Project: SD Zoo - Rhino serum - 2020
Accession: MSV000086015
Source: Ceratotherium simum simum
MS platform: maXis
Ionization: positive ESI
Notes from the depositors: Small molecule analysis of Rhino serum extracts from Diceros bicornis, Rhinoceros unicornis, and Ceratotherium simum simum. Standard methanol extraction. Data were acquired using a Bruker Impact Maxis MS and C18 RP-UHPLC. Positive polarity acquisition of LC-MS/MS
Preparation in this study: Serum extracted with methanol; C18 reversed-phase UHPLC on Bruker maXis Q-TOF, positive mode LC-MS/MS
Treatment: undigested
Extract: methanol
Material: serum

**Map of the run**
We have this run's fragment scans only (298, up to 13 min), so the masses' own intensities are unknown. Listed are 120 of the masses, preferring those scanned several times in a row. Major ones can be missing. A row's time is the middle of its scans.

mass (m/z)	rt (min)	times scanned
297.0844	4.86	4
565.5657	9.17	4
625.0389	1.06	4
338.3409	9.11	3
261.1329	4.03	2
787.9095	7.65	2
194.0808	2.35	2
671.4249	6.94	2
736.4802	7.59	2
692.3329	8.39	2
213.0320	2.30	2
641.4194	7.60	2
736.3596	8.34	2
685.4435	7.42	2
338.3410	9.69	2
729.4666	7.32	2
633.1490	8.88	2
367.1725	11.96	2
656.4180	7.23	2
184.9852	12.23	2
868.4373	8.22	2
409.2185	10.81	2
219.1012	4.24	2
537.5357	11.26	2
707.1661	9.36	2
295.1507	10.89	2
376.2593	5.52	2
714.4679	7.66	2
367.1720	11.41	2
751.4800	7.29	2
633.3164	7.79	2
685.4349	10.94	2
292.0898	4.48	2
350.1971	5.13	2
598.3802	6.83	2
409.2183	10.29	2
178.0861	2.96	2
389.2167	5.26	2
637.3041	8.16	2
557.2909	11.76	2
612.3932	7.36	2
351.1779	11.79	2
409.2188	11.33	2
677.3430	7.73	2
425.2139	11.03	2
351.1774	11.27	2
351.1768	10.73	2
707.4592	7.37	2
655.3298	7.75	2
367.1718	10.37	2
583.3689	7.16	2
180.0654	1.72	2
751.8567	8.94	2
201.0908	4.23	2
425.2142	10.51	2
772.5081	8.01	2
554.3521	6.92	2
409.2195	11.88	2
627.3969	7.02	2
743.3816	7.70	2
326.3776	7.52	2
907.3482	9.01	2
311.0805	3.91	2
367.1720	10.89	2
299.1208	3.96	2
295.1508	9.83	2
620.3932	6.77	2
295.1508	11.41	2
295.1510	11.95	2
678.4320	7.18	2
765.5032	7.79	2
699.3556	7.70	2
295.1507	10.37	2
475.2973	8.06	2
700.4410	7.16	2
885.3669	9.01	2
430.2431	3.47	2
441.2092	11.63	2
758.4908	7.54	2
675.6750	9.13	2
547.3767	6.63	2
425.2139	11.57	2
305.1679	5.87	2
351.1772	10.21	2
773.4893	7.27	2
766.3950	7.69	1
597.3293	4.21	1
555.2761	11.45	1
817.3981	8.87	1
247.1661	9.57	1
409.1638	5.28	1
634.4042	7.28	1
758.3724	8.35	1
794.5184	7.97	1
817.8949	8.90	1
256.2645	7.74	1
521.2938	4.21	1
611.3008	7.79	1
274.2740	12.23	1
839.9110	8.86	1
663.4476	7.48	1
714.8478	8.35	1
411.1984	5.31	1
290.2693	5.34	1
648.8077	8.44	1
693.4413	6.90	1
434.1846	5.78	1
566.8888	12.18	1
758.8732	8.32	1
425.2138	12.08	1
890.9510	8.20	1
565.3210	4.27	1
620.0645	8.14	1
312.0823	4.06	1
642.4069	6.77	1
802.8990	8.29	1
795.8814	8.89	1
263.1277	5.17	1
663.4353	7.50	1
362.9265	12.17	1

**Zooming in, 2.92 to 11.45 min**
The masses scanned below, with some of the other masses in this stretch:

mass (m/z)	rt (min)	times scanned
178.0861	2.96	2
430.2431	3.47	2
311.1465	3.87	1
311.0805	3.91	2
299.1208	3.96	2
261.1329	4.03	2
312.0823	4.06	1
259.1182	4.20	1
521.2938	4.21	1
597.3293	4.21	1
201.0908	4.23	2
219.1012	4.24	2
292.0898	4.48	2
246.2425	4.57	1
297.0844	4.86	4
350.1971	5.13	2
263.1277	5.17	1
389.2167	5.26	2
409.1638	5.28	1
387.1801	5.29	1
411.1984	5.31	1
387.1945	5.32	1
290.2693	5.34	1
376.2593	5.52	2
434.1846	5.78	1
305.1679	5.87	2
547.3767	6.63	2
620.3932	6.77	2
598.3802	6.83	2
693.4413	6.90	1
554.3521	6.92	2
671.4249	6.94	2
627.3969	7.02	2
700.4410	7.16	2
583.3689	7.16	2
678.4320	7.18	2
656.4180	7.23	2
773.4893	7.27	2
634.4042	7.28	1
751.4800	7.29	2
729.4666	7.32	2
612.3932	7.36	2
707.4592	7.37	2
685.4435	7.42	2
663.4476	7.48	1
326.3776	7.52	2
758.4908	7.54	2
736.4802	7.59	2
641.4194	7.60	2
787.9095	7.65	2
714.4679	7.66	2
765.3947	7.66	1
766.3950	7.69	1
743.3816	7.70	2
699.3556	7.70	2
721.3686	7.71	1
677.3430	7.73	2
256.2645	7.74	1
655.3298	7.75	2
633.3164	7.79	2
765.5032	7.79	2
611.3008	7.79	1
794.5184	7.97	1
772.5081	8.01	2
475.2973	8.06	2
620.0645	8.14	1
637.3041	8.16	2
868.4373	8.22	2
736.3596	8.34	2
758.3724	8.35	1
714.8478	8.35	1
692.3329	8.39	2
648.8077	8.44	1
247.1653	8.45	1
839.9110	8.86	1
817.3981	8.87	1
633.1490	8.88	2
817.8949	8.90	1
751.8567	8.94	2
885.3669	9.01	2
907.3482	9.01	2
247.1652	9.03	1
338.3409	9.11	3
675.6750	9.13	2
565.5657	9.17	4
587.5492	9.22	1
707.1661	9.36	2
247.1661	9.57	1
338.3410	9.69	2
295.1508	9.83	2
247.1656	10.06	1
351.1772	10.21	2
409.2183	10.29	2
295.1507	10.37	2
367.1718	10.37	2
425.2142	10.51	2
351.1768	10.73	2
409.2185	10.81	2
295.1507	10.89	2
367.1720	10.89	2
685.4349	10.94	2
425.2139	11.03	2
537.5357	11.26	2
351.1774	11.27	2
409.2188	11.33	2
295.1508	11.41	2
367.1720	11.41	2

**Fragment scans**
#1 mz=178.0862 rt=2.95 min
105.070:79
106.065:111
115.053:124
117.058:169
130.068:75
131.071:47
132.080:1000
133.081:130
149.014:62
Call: Ion C10H12NO2+, likely [M+H]+ of C10H11NO2; structure open. Estimated probability 1.00.
Peak assignments: 132.080 C9H10N+ (CH2O2 lost); 117.058 C8H7N+•; 115.053 C9H7+ (CH5NO2 lost); 106.065 C7H8N+ (C3H4O2 lost); 105.070 C8H9+ (C2H3NO2 lost)
Chance of each structure for C10H11NO2 [M+H]+: 1,2,3,4-tetrahydroquinoline-2-carboxylic acid, O=C(O)C1CCc2ccccc2N1: 0.44; 1,2,3,4-tetrahydroquinolin-2-yl formate, O=COC1CCc2ccccc2N1: 0.04; not listed: 0.52

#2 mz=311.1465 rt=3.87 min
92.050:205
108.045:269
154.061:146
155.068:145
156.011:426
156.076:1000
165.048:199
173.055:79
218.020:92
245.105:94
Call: The ion at 156.076 would be the monomer if this is a proton-bound dimer. Fragments with one fitting formula: 108.045 C6H6NO+, 92.050 C6H6N+.

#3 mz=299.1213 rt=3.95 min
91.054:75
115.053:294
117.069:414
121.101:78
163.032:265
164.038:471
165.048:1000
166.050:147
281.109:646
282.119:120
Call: [M+H]+ of C17H18N2OS; best candidate, uncertain: Cc1ccc2nc(SCC(C)(O)c3ccccc3)[nH]c2c1. Estimated probability 0.64. Likely class: Benzimidazoles.
Peak assignments: 282.119 C17H18N2S+•; 281.109 C17H17N2S+ (H2O lost); 165.048 C8H9N2S+ (C9H10O lost); 163.032 C8H7N2S+ (C9H12O lost); 121.101 C9H13+ (C8H6N2OS lost); 117.069 C9H9+ (C8H10N2OS lost); 91.054 C7H7+
Chance of each structure for C17H18N2OS [M+H]+: Cc1ccc2nc(SCC(C)(O)c3ccccc3)[nH]c2c1: 0.64; not listed: 0.36

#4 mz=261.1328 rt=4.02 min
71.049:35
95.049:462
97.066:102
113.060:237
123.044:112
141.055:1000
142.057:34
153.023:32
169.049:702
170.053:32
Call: Ion C12H21O6+, likely [M+H]+ of C12H20O6; structure open. Estimated probability 0.93.
Peak assignments: 141.055 C7H9O3+ (C5H12O3 lost); 113.060 C6H9O2+ (C6H12O4 lost); 97.066 C6H9O+ (C6H12O5 lost); 95.049 C6H7O+ (C6H14O5 lost)

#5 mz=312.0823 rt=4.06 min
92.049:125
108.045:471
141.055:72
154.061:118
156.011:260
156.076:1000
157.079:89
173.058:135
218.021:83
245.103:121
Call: Fragments with one fitting formula: 156.076 C6H10N3O2+, 154.061 C6H8N3O2+, 141.055 C7H9O3+, 108.045 C6H6NO+, 92.049 C6H6N+.

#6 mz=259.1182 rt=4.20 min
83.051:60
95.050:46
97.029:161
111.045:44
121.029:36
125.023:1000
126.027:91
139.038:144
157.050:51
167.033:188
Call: Ion C12H19O6+, likely [M+H]+ of C12H18O6; structure open. Estimated probability 0.85.
Peak assignments: 157.050 C7H9O4+ (C5H10O2 lost); 125.023 C6H5O3+ (C6H14O3 lost); 111.045 C6H7O2+ (C6H12O4 lost); 97.029 C5H5O2+ (C7H14O4 lost); 95.050 C6H7O+ (C6H12O5 lost)

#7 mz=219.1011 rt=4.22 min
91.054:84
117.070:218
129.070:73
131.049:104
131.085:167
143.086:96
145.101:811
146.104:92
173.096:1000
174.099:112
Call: Composition C13H15O3+; not identified further. Estimated probability 1.00.
Peak assignments: 173.096 C12H13O+ (CH2O2 lost); 145.101 C11H13+ (C2H2O3 lost); 143.086 C11H11+ (C2H4O3 lost); 131.085 C10H11+ (C3H4O3 lost); 131.049 C9H7O+ (C4H8O2 lost); 129.070 C10H9+ (C3H6O3 lost); 117.070 C9H9+ (C4H6O3 lost); 91.054 C7H7+ (C6H8O3 lost)

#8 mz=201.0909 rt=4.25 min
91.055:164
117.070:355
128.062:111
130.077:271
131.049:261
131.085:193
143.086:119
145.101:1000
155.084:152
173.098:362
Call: Composition C13H13O2+; not identified further. Estimated probability 0.99.
Peak assignments: 145.101 C11H13+ (C2O2 lost); 143.086 C11H11+ (C2H2O2 lost); 131.085 C10H11+ (C3H2O2 lost); 131.049 C9H7O+ (C4H6O lost); 130.077 C10H10+•; 128.062 C10H8+•; 117.070 C9H9+ (C4H4O2 lost); 91.055 C7H7+ (C6H6O2 lost)
Chance of each structure: 2-(1-oxo-3,4-dihydro-2H-naphthalen-2-yl)propanoic acid, CC(C(=O)O)C1CCc2ccccc2C1=O as [M+H-H2O]+: 0.05; 2-(2-methyl-1-oxo-3,4-dihydronaphthalen-2-yl)acetic acid, CC1(CC(=O)O)CCc2ccccc2C1=O as [M+H-H2O]+: 0.04; 6,7,8,9-tetrahydrodibenzofuran-2-carbaldehyde, O=Cc1ccc2oc3c(c2c1)CCCC3 as [M+H]+: 0.04; not listed: 0.87

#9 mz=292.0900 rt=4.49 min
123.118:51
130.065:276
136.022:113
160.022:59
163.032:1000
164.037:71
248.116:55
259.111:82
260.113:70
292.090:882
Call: Composition C17H14N3S+; not identified further. Estimated probability 0.99.
Peak assignments: 292.090 C17H14N3S+ (precursor); 163.032 C8H7N2S+ (C9H7N lost); 160.022 C9H6NS+ (C8H8N2 lost); 136.022 C7H6NS+ (C10H8N2 lost); 130.065 C9H8N+ (C8H6N2S lost)
Chance of each structure for C17H13N3S [M+H]+: Cc1ccc2nc(Sc3cccc4cccnc34)[nH]c2c1 (in silico): 0.11; not listed: 0.89

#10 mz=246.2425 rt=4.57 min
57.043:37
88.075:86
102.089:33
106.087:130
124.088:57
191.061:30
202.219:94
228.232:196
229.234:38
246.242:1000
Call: Composition C14H32NO2+; not identified further. A better scan would help confirm this. Estimated probability 0.98.
Peak assignments: 246.242 C14H32NO2+ (precursor); 228.232 C14H30NO+ (H2O lost)

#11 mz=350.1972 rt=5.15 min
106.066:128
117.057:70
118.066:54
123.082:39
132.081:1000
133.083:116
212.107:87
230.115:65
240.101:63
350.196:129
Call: Tentative formulas, best first: C19H28NO5+, score 0.88. The first would be C19H27NO5 as [M+H]+. Assuming C19H28NO5+: fragment formulas: 132.081 C9H10N+, 118.066 C8H8N+, 106.066 C7H8N+.

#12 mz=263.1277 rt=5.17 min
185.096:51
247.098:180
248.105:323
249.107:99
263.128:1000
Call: Tentative composition C15H19O4+. A better scan would help confirm this. Estimated probability 0.80.
Peak assignments: 263.128 C15H19O4+ (precursor); 248.105 C14H16O4+•; 247.098 C14H15O4+ (CH4 lost); 185.096 C13H13O+ (C2H6O3 lost)

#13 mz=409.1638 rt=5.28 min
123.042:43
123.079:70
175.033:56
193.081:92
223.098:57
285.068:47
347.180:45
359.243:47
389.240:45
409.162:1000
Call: Tentative composition C22H26NaO6+. This ion alone may not settle the call.

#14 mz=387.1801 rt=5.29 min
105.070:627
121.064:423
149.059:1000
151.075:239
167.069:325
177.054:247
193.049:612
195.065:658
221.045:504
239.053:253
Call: Ion C22H27O6+, likely [M+H]+ of C22H26O6; structure open. Estimated probability 0.80.
Peak assignments: 221.045 C11H9O5+ (C11H18O lost); 195.065 C10H11O4+ (C12H16O2 lost); 193.049 C10H9O4+ (C12H18O2 lost); 177.054 C10H9O3+; 151.075 C9H11O2+; 149.059 C9H9O2+; 121.064 C8H9O+; 105.070 C8H9+
Chance of each structure for C22H26O6 [M+H]+: C=CCC1=CC2(OC)C(=C(OC)C1=O)OC(c1ccc(OC)c(OC)c1)C2C: 0.19; Eusiderin, C=CCc1cc(OC)c2c(c1)OC(c1cc(OC)c(OC)c(OC)c1)C(C)O2: 0.10; C=CCC12C=C(OC)C(=O)C(OC)=C1OC(c1ccc(OC)c(OC)c1)C2C: 0.07; C=CCOc1c(OC)cc(C(C)Cc2cc(OC)c3c(c2)OCO3)cc1OC: 0.07; not listed: 0.57

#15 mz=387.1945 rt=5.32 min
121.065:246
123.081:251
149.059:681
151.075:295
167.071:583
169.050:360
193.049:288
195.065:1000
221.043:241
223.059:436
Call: Tentative formulas, best first: C18H31N2O5S+, score 0.16.

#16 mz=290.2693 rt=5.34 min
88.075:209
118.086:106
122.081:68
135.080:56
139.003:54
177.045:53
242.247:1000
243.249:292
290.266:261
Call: Ion C16H36NO3+, likely [M+H]+ of C16H35NO3; structure open. Estimated probability 0.81. Likely class: Organonitrogen compounds.
Peak assignments: 290.266 C16H36NO3+ (precursor); 242.247 C15H32NO+ (CH4O2 lost); 122.081 C4H12NO3+ (C12H24 lost); 118.086 C5H12NO2+ (C11H24O lost); 88.075 C4H10NO+
Chance of each structure for C16H35NO3 [M+H]+: N,N-bis(2-hydroxyethyl)dodecan-1-amine oxide, CCCCCCCCCCCC[N+]([O-])(CCO)CCO: 0.46; not listed: 0.54

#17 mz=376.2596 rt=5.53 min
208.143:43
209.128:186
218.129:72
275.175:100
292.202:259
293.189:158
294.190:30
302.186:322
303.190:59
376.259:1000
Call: [M+H]+ of C21H33N3O3, probably CC(C)(C)C(=O)Nc1cc(NC(=O)C(C)(C)C)cc(NC(=O)C(C)(C)C)c1. Estimated probability 0.71. Likely class: Benzene and substituted derivatives.
Peak assignments: 376.259 C21H34N3O3+ (precursor); 302.186 C17H24N3O2+ (C4H10O lost); 292.202 C16H26N3O2+ (piece *Nc1cc(NC(=O)C(C)(C)C)cc(NC(=O)C(C)(C)C)c1); 275.175 C16H23N2O2+ (piece *c1cc(NC(=O)C(C)(C)C)cc(NC(=O)C(C)(C)C)c1); 218.129 C12H16N3O+ (C9H18O2 lost); 209.128 C11H17N2O2+ (C10H17NO lost); 208.143 C11H18N3O+ (C10H16O2 lost)
Chance of each structure for C21H33N3O3 [M+H]+: CC(C)(C)C(=O)Nc1cc(NC(=O)C(C)(C)C)cc(NC(=O)C(C)(C)C)c1: 0.71; not listed: 0.29

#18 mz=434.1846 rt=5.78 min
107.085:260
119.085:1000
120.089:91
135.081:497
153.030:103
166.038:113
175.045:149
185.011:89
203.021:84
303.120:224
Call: Fragments with one fitting formula: 119.085 C9H11+, 107.085 C8H11+.

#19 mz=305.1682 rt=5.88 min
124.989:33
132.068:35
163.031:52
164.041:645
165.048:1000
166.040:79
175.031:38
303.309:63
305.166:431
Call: Tentative formulas, best first: C17H25N2OS+, score 0.26.

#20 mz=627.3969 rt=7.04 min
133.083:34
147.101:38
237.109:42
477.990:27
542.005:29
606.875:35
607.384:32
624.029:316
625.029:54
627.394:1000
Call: Unknown.

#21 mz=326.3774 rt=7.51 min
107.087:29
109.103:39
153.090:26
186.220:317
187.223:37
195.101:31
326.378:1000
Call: Composition C22H48N+; not identified further. A better scan would help confirm this.

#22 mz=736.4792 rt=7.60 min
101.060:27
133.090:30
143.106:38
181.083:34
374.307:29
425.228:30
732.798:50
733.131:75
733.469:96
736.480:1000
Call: Fragments with one fitting formula: 101.060 C5H9O2+.

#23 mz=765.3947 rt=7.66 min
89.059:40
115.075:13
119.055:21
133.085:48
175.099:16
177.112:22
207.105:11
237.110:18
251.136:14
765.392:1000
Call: Fragments with one fitting formula: 89.059 C4H9O2+. Often a marker: 89.059 (polyethylene glycol unit); isomers are possible.

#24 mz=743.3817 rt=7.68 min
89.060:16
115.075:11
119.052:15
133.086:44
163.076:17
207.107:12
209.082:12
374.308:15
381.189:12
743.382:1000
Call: Fragments with one fitting formula: 133.086 C6H13O3+, 89.060 C4H9O2+. Often a marker: 133.086 (polyethylene glycol unit), 89.060 (polyethylene glycol unit); isomers are possible.

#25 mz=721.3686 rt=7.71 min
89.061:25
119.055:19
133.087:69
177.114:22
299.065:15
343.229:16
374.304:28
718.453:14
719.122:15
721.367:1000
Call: Fragments with one fitting formula: 133.087 C6H13O3+, 89.061 C4H9O2+. Often a marker: 133.087 (polyethylene glycol unit), 89.061 (polyethylene glycol unit); isomers are possible.

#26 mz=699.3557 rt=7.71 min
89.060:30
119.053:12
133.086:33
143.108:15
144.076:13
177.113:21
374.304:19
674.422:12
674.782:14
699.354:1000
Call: Tentative composition C33H56NaO14+. Estimated probability 0.57.
Peak assignments: 699.354 C33H56NaO14+ (precursor); 177.113 C8H17O4+; 143.108 C8H15O2+; 133.086 C6H13O3+; 89.060 C4H9O2+

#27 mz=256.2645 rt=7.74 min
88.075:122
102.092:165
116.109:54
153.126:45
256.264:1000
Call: Tentative composition C16H34NO+. A better scan would help confirm this.

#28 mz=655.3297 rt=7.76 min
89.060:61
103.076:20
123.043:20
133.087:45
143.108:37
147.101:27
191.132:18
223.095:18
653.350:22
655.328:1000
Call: Fragments with one fitting formula: 143.108 C8H15O2+, 103.076 C5H11O2+, 89.060 C4H9O2+. Often a marker: 89.060 (polyethylene glycol unit); isomers are possible.

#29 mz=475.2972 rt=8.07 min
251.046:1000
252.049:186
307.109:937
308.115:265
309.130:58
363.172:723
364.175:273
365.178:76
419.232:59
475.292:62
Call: Ion C28H44O4P+, likely [M+H]+ of C28H43O4P; structure open. Estimated probability 0.90. Likely class: Organic phosphoric acids and derivatives.
Peak assignments: 363.172 C20H28O4P+ (C8H16 lost); 307.109 C16H20O4P+ (C12H24 lost); 251.046 C12H12O4P+

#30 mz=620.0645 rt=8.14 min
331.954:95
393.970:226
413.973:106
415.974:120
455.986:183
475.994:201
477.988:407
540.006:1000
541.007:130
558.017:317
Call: Likely inorganic or metal-containing ion. Estimated probability 0.80.

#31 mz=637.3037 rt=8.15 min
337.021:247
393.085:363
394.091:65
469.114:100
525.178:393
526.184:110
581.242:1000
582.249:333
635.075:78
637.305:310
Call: Tentative composition C33H51O8P2+. Estimated probability 0.58.
Peak assignments: 637.305 C33H51O8P2+ (precursor); 582.249 C29H44O8P2+•; 581.242 C29H43O8P2+ (C4H8 lost); 525.178 C25H35O8P2+ (C8H16 lost); 393.085 C15H23O8P2+
Chance of each structure for C33H50O8P2 [M+H]+: CC(C)(C)c1ccc(OP2(=O)OCC3(CO2)COP(=O)(Oc2ccc(C(C)(C)C)cc2C(C)(C)C)OC3)c(C(C)(C)C)c1: 0.47; not listed: 0.53

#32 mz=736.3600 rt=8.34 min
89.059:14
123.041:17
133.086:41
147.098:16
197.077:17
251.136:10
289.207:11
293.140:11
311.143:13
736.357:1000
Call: Fragments with one fitting formula: 89.059 C4H9O2+. Often a marker: 89.059 (polyethylene glycol unit); isomers are possible.

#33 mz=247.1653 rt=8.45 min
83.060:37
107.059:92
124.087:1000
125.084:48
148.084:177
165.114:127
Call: Tentative composition C12H19N6+. Estimated probability 0.74.
Peak assignments: 165.114 C8H13N4+ (C4H6N2 lost); 124.087 C6H10N3+ (C6H9N3 lost)

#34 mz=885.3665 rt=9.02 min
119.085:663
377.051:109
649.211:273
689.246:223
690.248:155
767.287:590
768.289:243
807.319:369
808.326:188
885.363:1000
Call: [M+H]+ of C53H58O8P2; best candidate, uncertain: CC(C)(c1ccccc1)c1ccc(OP2(=O)OCC3(CO2)COP(=O)(Oc2ccc(C(C)(C)c4ccccc4)cc2C(C)(C)c2ccccc2)OC3)c(C(C)(C)c2ccccc2)c1. Estimated probability 0.55.
Peak assignments: 885.363 C53H59O8P2+ (precursor); 808.326 C47H54O8P2+•; 807.319 C47H53O8P2+ (C6H6 lost); 119.085 C9H11+
Chance of each structure for C53H58O8P2 [M+H]+: CC(C)(c1ccccc1)c1ccc(OP2(=O)OCC3(CO2)COP(=O)(Oc2ccc(C(C)(C)c4ccccc4)cc2C(C)(C)c2ccccc2)OC3)c(C(C)(C)c2ccccc2)c1: 0.55; not listed: 0.45

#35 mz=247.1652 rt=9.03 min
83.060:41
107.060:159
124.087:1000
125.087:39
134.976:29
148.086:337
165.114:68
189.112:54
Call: Tentative composition C12H19N6+. Estimated probability 0.74.
Peak assignments: 165.114 C8H13N4+ (C4H6N2 lost); 148.086 C8H10N3+ (C4H9N3 lost); 124.087 C6H10N3+ (C6H9N3 lost); 107.060 C6H7N2+ (C6H12N4 lost); 83.060 C4H7N2+ (C8H12N4 lost)

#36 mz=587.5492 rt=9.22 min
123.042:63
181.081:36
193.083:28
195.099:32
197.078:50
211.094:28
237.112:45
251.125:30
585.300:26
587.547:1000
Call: Composition C36H72N2NaO2+; not identified further. This ion alone may not settle the call.

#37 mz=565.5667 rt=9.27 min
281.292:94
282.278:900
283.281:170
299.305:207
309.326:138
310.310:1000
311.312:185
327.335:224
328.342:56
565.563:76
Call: [M+H]+ of C36H72N2O2; probably N-[2-(hexadecanoylamino)ethyl]octadecanamide, CCCCCCCCCCCCCCCCCC(=O)NCCNC(=O)CCCCCCCCCCCCCCC or a near isomer. Estimated probability 0.73. Likely class: Fatty Acyls. A better scan would help confirm this.
Peak assignments: 565.563 C36H73N2O2+ (precursor); 310.310 C20H40NO+; 309.326 C20H41N2+; 299.305 C18H39N2O+; 282.278 C18H36NO+

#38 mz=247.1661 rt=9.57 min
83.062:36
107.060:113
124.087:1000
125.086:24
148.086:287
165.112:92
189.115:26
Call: Tentative composition C12H19N6+. Estimated probability 0.74.
Peak assignments: 148.086 C8H10N3+ (C4H9N3 lost); 124.087 C6H10N3+ (C6H9N3 lost); 107.060 C6H7N2+ (C6H12N4 lost)

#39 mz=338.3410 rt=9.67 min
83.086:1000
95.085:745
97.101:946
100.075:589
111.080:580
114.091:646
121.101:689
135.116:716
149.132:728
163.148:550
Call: Ion C22H44NO+, likely [M+H]+ of C22H43NO; structure open. Estimated probability 0.95. Likely class: Fatty Acyls.
Peak assignments: 163.148 C12H19+; 149.132 C11H17+; 135.116 C10H15+; 121.101 C9H13+; 114.091 C6H12NO+; 111.080 C7H11O+; 100.075 C5H10NO+; 97.101 C7H13+; 95.085 C7H11+; 83.086 C6H11+

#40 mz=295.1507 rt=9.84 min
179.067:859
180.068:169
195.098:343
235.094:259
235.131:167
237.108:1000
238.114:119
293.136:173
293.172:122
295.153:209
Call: Tentative composition C14H24NaO5+. Estimated probability 0.80.
Peak assignments: 295.153 C14H24NaO5+ (precursor); 237.108 C11H18NaO4+ (C3H6O lost); 235.131 C12H20NaO3+ (C2H4O2 lost); 235.094 C11H16NaO4+ (C3H8O lost); 195.098 C9H16NaO3+ (C5H8O2 lost); 179.067 C8H12NaO3+ (C6H12O2 lost)
Chance of each structure for C14H24O5 [M+Na]+: 1,2-bis[(4S)-2,2-dimethyl-1,3-dioxolan-4-yl]but-3-en-2-ol, C=CC(O)(CC1COC(C)(C)O1)C1COC(C)(C)O1: 0.16; not listed: 0.84

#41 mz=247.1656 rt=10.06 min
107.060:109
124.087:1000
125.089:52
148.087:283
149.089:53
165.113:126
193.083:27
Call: Tentative composition C12H19N6+. Estimated probability 0.74.
Peak assignments: 165.113 C8H13N4+ (C4H6N2 lost); 148.087 C8H10N3+ (C4H9N3 lost); 124.087 C6H10N3+ (C6H9N3 lost); 107.060 C6H7N2+ (C6H12N4 lost)

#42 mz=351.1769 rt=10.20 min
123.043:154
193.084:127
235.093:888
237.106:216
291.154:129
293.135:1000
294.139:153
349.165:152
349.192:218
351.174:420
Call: Ion C17H28NaO6+, likely [M+Na]+ of C17H28O6; structure open. A better scan would help confirm this. Estimated probability 0.82.
Peak assignments: 293.135 C14H22NaO5+ (C3H6O lost); 235.093 C11H16NaO4+ (C6H12O2 lost); 193.084 C9H14NaO3+ (C8H14O3 lost)

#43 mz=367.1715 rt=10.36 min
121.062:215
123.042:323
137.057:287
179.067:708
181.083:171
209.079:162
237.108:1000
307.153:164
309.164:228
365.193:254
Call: Ion C17H28NaO7+, likely [M+Na]+ of C17H28O7; structure open. A better scan would help confirm this. Estimated probability 0.77.
Peak assignments: 307.153 C15H24NaO5+ (C2H4O2 lost); 237.108 C11H18NaO4+ (C6H10O3 lost); 209.079 C9H14NaO4+ (C8H14O3 lost); 181.083 C8H14NaO3+ (C9H14O4 lost); 137.057 C6H10NaO2+; 121.062 C6H10NaO+

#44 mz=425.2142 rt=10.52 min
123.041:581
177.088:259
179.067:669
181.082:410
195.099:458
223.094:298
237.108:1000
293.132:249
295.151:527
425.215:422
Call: Ion C20H34NaO8+, likely [M+Na]+ of C20H34O8; structure open. Estimated probability 0.90.
Peak assignments: 425.215 C20H34NaO8+ (precursor); 295.151 C14H24NaO5+ (C6H10O3 lost); 223.094 C10H16NaO4+; 195.099 C9H16NaO3+; 179.067 C8H12NaO3+; 177.088 C9H14NaO2+

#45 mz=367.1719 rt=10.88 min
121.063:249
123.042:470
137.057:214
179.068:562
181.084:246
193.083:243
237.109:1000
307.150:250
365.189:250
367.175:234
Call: Ion C17H28NaO7+, likely [M+Na]+ of C17H28O7; structure open. A better scan would help confirm this. Estimated probability 0.77.
Peak assignments: 367.175 C17H28NaO7+ (precursor); 307.150 C15H24NaO5+ (C2H4O2 lost); 237.109 C11H18NaO4+ (C6H10O3 lost); 193.083 C9H14NaO3+ (C8H14O4 lost); 181.084 C8H14NaO3+ (C9H14O4 lost); 179.068 C8H12NaO3+ (C9H16O4 lost); 137.057 C6H10NaO2+; 121.063 C6H10NaO+

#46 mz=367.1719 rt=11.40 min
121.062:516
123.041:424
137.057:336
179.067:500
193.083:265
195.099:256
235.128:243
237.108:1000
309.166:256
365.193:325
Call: Ion C17H28NaO7+, likely [M+Na]+ of C17H28O7; structure open. A better scan would help confirm this. Estimated probability 0.78.
Peak assignments: 309.166 C15H26NaO5+ (C2H2O2 lost); 237.108 C11H18NaO4+ (C6H10O3 lost); 195.099 C9H16NaO3+ (C8H12O4 lost); 193.083 C9H14NaO3+ (C8H14O4 lost); 137.057 C6H10NaO2+; 121.062 C6H10NaO+

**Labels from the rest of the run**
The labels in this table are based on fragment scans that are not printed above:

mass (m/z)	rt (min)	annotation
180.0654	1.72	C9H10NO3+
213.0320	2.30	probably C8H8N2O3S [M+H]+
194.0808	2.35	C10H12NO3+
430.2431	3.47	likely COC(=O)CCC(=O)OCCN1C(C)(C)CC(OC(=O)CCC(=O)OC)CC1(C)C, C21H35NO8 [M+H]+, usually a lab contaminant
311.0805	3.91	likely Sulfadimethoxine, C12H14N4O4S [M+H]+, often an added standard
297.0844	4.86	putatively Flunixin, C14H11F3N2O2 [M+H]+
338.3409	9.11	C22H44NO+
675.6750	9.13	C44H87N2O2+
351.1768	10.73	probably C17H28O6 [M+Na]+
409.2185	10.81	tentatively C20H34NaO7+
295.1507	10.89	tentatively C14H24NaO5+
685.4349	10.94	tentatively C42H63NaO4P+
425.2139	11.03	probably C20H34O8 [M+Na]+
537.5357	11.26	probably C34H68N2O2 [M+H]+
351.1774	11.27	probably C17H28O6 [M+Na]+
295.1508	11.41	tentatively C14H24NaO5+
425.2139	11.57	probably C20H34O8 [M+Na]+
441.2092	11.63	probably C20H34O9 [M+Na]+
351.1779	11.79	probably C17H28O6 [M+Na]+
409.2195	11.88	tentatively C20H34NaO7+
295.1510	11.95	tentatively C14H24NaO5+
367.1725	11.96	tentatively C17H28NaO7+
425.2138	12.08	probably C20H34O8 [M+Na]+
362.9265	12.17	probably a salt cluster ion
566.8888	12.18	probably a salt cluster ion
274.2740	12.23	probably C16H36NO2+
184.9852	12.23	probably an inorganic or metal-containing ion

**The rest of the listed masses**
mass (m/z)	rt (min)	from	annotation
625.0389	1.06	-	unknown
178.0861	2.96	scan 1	probably C10H11NO2 [M+H]+
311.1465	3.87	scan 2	unknown
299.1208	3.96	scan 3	tentatively Cc1ccc2nc(SCC(C)(O)c3ccccc3)[nH]c2c1, C17H18N2OS [M+H]+
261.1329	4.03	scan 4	probably C12H20O6 [M+H]+
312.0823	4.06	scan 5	unknown
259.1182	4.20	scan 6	probably C12H18O6 [M+H]+
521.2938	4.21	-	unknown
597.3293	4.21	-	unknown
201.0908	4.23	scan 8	C13H13O2+
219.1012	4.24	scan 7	C13H15O3+
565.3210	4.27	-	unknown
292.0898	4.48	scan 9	C17H14N3S+
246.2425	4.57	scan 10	probably C14H32NO2+
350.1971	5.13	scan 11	unknown
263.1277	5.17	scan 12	tentatively C15H19O4+
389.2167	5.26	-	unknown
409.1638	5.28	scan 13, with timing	probably [M+Na]+ of the molecule that gives 387.1801 (C22H26O6)
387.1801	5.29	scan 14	probably C22H26O6 [M+H]+
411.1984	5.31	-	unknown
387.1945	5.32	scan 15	unknown
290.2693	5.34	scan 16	probably C16H35NO3 [M+H]+
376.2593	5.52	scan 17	likely CC(C)(C)C(=O)Nc1cc(NC(=O)C(C)(C)C)cc(NC(=O)C(C)(C)C)c1, C21H33N3O3 [M+H]+, usually a lab contaminant
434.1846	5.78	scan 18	unknown
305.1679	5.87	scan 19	unknown
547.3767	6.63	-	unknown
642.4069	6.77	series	probably an ethoxylated polymer, one of a series 44.026 Da apart in neutral mass
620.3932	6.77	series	probably an ethoxylated polymer, one of a series 44.026 Da apart in neutral mass
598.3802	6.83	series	probably an ethoxylated polymer, one of a series 44.026 Da apart in neutral mass
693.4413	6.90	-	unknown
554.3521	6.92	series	probably an ethoxylated polymer, one of a series 44.026 Da apart in neutral mass
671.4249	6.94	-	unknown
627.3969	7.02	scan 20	unknown
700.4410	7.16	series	probably an ethoxylated polymer, one of a series 44.026 Da apart in neutral mass
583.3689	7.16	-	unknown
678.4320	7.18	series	probably an ethoxylated polymer, one of a series 44.026 Da apart in neutral mass
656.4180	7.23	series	probably an ethoxylated polymer, one of a series 44.026 Da apart in neutral mass
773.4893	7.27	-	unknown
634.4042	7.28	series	probably an ethoxylated polymer, one of a series 44.026 Da apart in neutral mass
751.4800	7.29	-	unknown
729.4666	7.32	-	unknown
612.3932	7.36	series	probably an ethoxylated polymer, one of a series 44.026 Da apart in neutral mass
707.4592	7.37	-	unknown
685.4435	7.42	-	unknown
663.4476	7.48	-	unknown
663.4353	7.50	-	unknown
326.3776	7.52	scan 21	probably C22H48N+
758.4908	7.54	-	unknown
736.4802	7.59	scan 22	unknown
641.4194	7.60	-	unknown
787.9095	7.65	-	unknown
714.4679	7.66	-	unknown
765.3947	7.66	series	probably an ethoxylated polymer, one of a series 44.026 Da apart in neutral mass
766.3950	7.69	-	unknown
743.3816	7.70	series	probably an ethoxylated polymer, one of a series 44.026 Da apart in neutral mass
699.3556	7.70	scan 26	tentatively C33H56NaO14+, in a PEG-type series, so probably a contaminant
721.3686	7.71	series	probably an ethoxylated polymer, one of a series 44.026 Da apart in neutral mass
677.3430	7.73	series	probably an ethoxylated polymer, one of a series 44.026 Da apart in neutral mass
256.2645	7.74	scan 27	tentatively C16H34NO+
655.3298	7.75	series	probably an ethoxylated polymer, one of a series 44.026 Da apart in neutral mass
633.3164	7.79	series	probably an ethoxylated polymer, one of a series 44.026 Da apart in neutral mass
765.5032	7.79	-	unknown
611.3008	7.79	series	probably an ethoxylated polymer, one of a series 44.026 Da apart in neutral mass
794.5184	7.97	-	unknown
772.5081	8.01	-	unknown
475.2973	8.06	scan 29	probably C28H43O4P [M+H]+
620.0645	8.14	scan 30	probably an inorganic or metal-containing ion
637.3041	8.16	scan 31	tentatively C33H51O8P2+
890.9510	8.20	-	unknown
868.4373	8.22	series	probably an ethoxylated polymer, one of a series 44.026 Da apart in neutral mass
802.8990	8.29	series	probably an ethoxylated polymer, one of a series 44.026 Da apart in neutral mass
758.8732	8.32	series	probably an ethoxylated polymer, one of a series 44.026 Da apart in neutral mass
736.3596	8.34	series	probably an ethoxylated polymer, one of a series 44.026 Da apart in neutral mass
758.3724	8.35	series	probably an ethoxylated polymer, one of a series 44.026 Da apart in neutral mass
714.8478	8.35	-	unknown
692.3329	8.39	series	probably an ethoxylated polymer, one of a series 44.026 Da apart in neutral mass
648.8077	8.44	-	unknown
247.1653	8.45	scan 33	tentatively C12H19N6+
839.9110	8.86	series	probably an ethoxylated polymer, one of a series 44.026 Da apart in neutral mass
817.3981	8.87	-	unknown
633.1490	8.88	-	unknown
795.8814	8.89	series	probably an ethoxylated polymer, one of a series 44.026 Da apart in neutral mass
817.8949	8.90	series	probably an ethoxylated polymer, one of a series 44.026 Da apart in neutral mass
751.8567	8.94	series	probably an ethoxylated polymer, one of a series 44.026 Da apart in neutral mass
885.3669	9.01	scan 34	tentatively CC(C)(c1ccccc1)c1ccc(OP2(=O)OCC3(CO2)COP(=O)(Oc2ccc(C(C)(C)c4ccccc4)cc2C(C)(C)c2ccccc2)OC3)c(C(C)(C)c2ccccc2)c1, C53H58O8P2 [M+H]+, usually a lab contaminant
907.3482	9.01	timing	probably [M+Na]+ of the molecule that gives 885.3669 (C53H58O8P2), usually a lab contaminant
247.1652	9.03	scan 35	tentatively C12H19N6+
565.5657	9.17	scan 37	likely N-[2-(hexadecanoylamino)ethyl]octadecanamide or an isomer, C36H72N2O2 [M+H]+, usually a lab contaminant
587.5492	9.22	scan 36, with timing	probably [M+Na]+ of the molecule that gives 565.5657 (likely N-[2-(hexadecanoylamino)ethyl]octadecanamide or an isomer), usually a lab contaminant
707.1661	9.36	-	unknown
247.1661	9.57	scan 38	tentatively C12H19N6+
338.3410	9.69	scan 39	probably C22H43NO [M+H]+
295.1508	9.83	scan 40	tentatively C14H24NaO5+
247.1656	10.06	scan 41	tentatively C12H19N6+
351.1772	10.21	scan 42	probably C17H28O6 [M+Na]+
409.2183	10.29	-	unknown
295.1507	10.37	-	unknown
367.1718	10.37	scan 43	probably C17H28O7 [M+Na]+
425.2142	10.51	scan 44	probably C20H34O8 [M+Na]+
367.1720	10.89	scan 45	probably C17H28O7 [M+Na]+
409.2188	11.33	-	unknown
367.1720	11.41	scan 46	probably C17H28O7 [M+Na]+
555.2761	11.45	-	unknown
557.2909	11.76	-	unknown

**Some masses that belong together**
- At 5.29 min, 2 masses probably come from one molecule, C22H26O6: 387.1801 [M+H]+ and 409.1638 [M+Na]+.
- At 9.01 min, 2 masses probably come from one molecule, tentatively CC(C)(c1ccccc1)c1ccc(OP2(=O)OCC3(CO2)COP(=O)(Oc2ccc(C(C)(C)c4ccccc4)cc2C(C)(C)c2ccccc2)OC3)c(C(C)(C)c2ccccc2)c1 (C53H58O8P2), usually a lab contaminant: 885.3669 [M+H]+ and 907.3482 [M+Na]+.
- At 9.17 min, 2 masses probably come from one molecule, likely N-[2-(hexadecanoylamino)ethyl]octadecanamide or an isomer (C36H72N2O2), usually a lab contaminant: 565.5657 [M+H]+ and 587.5492 [M+Na]+.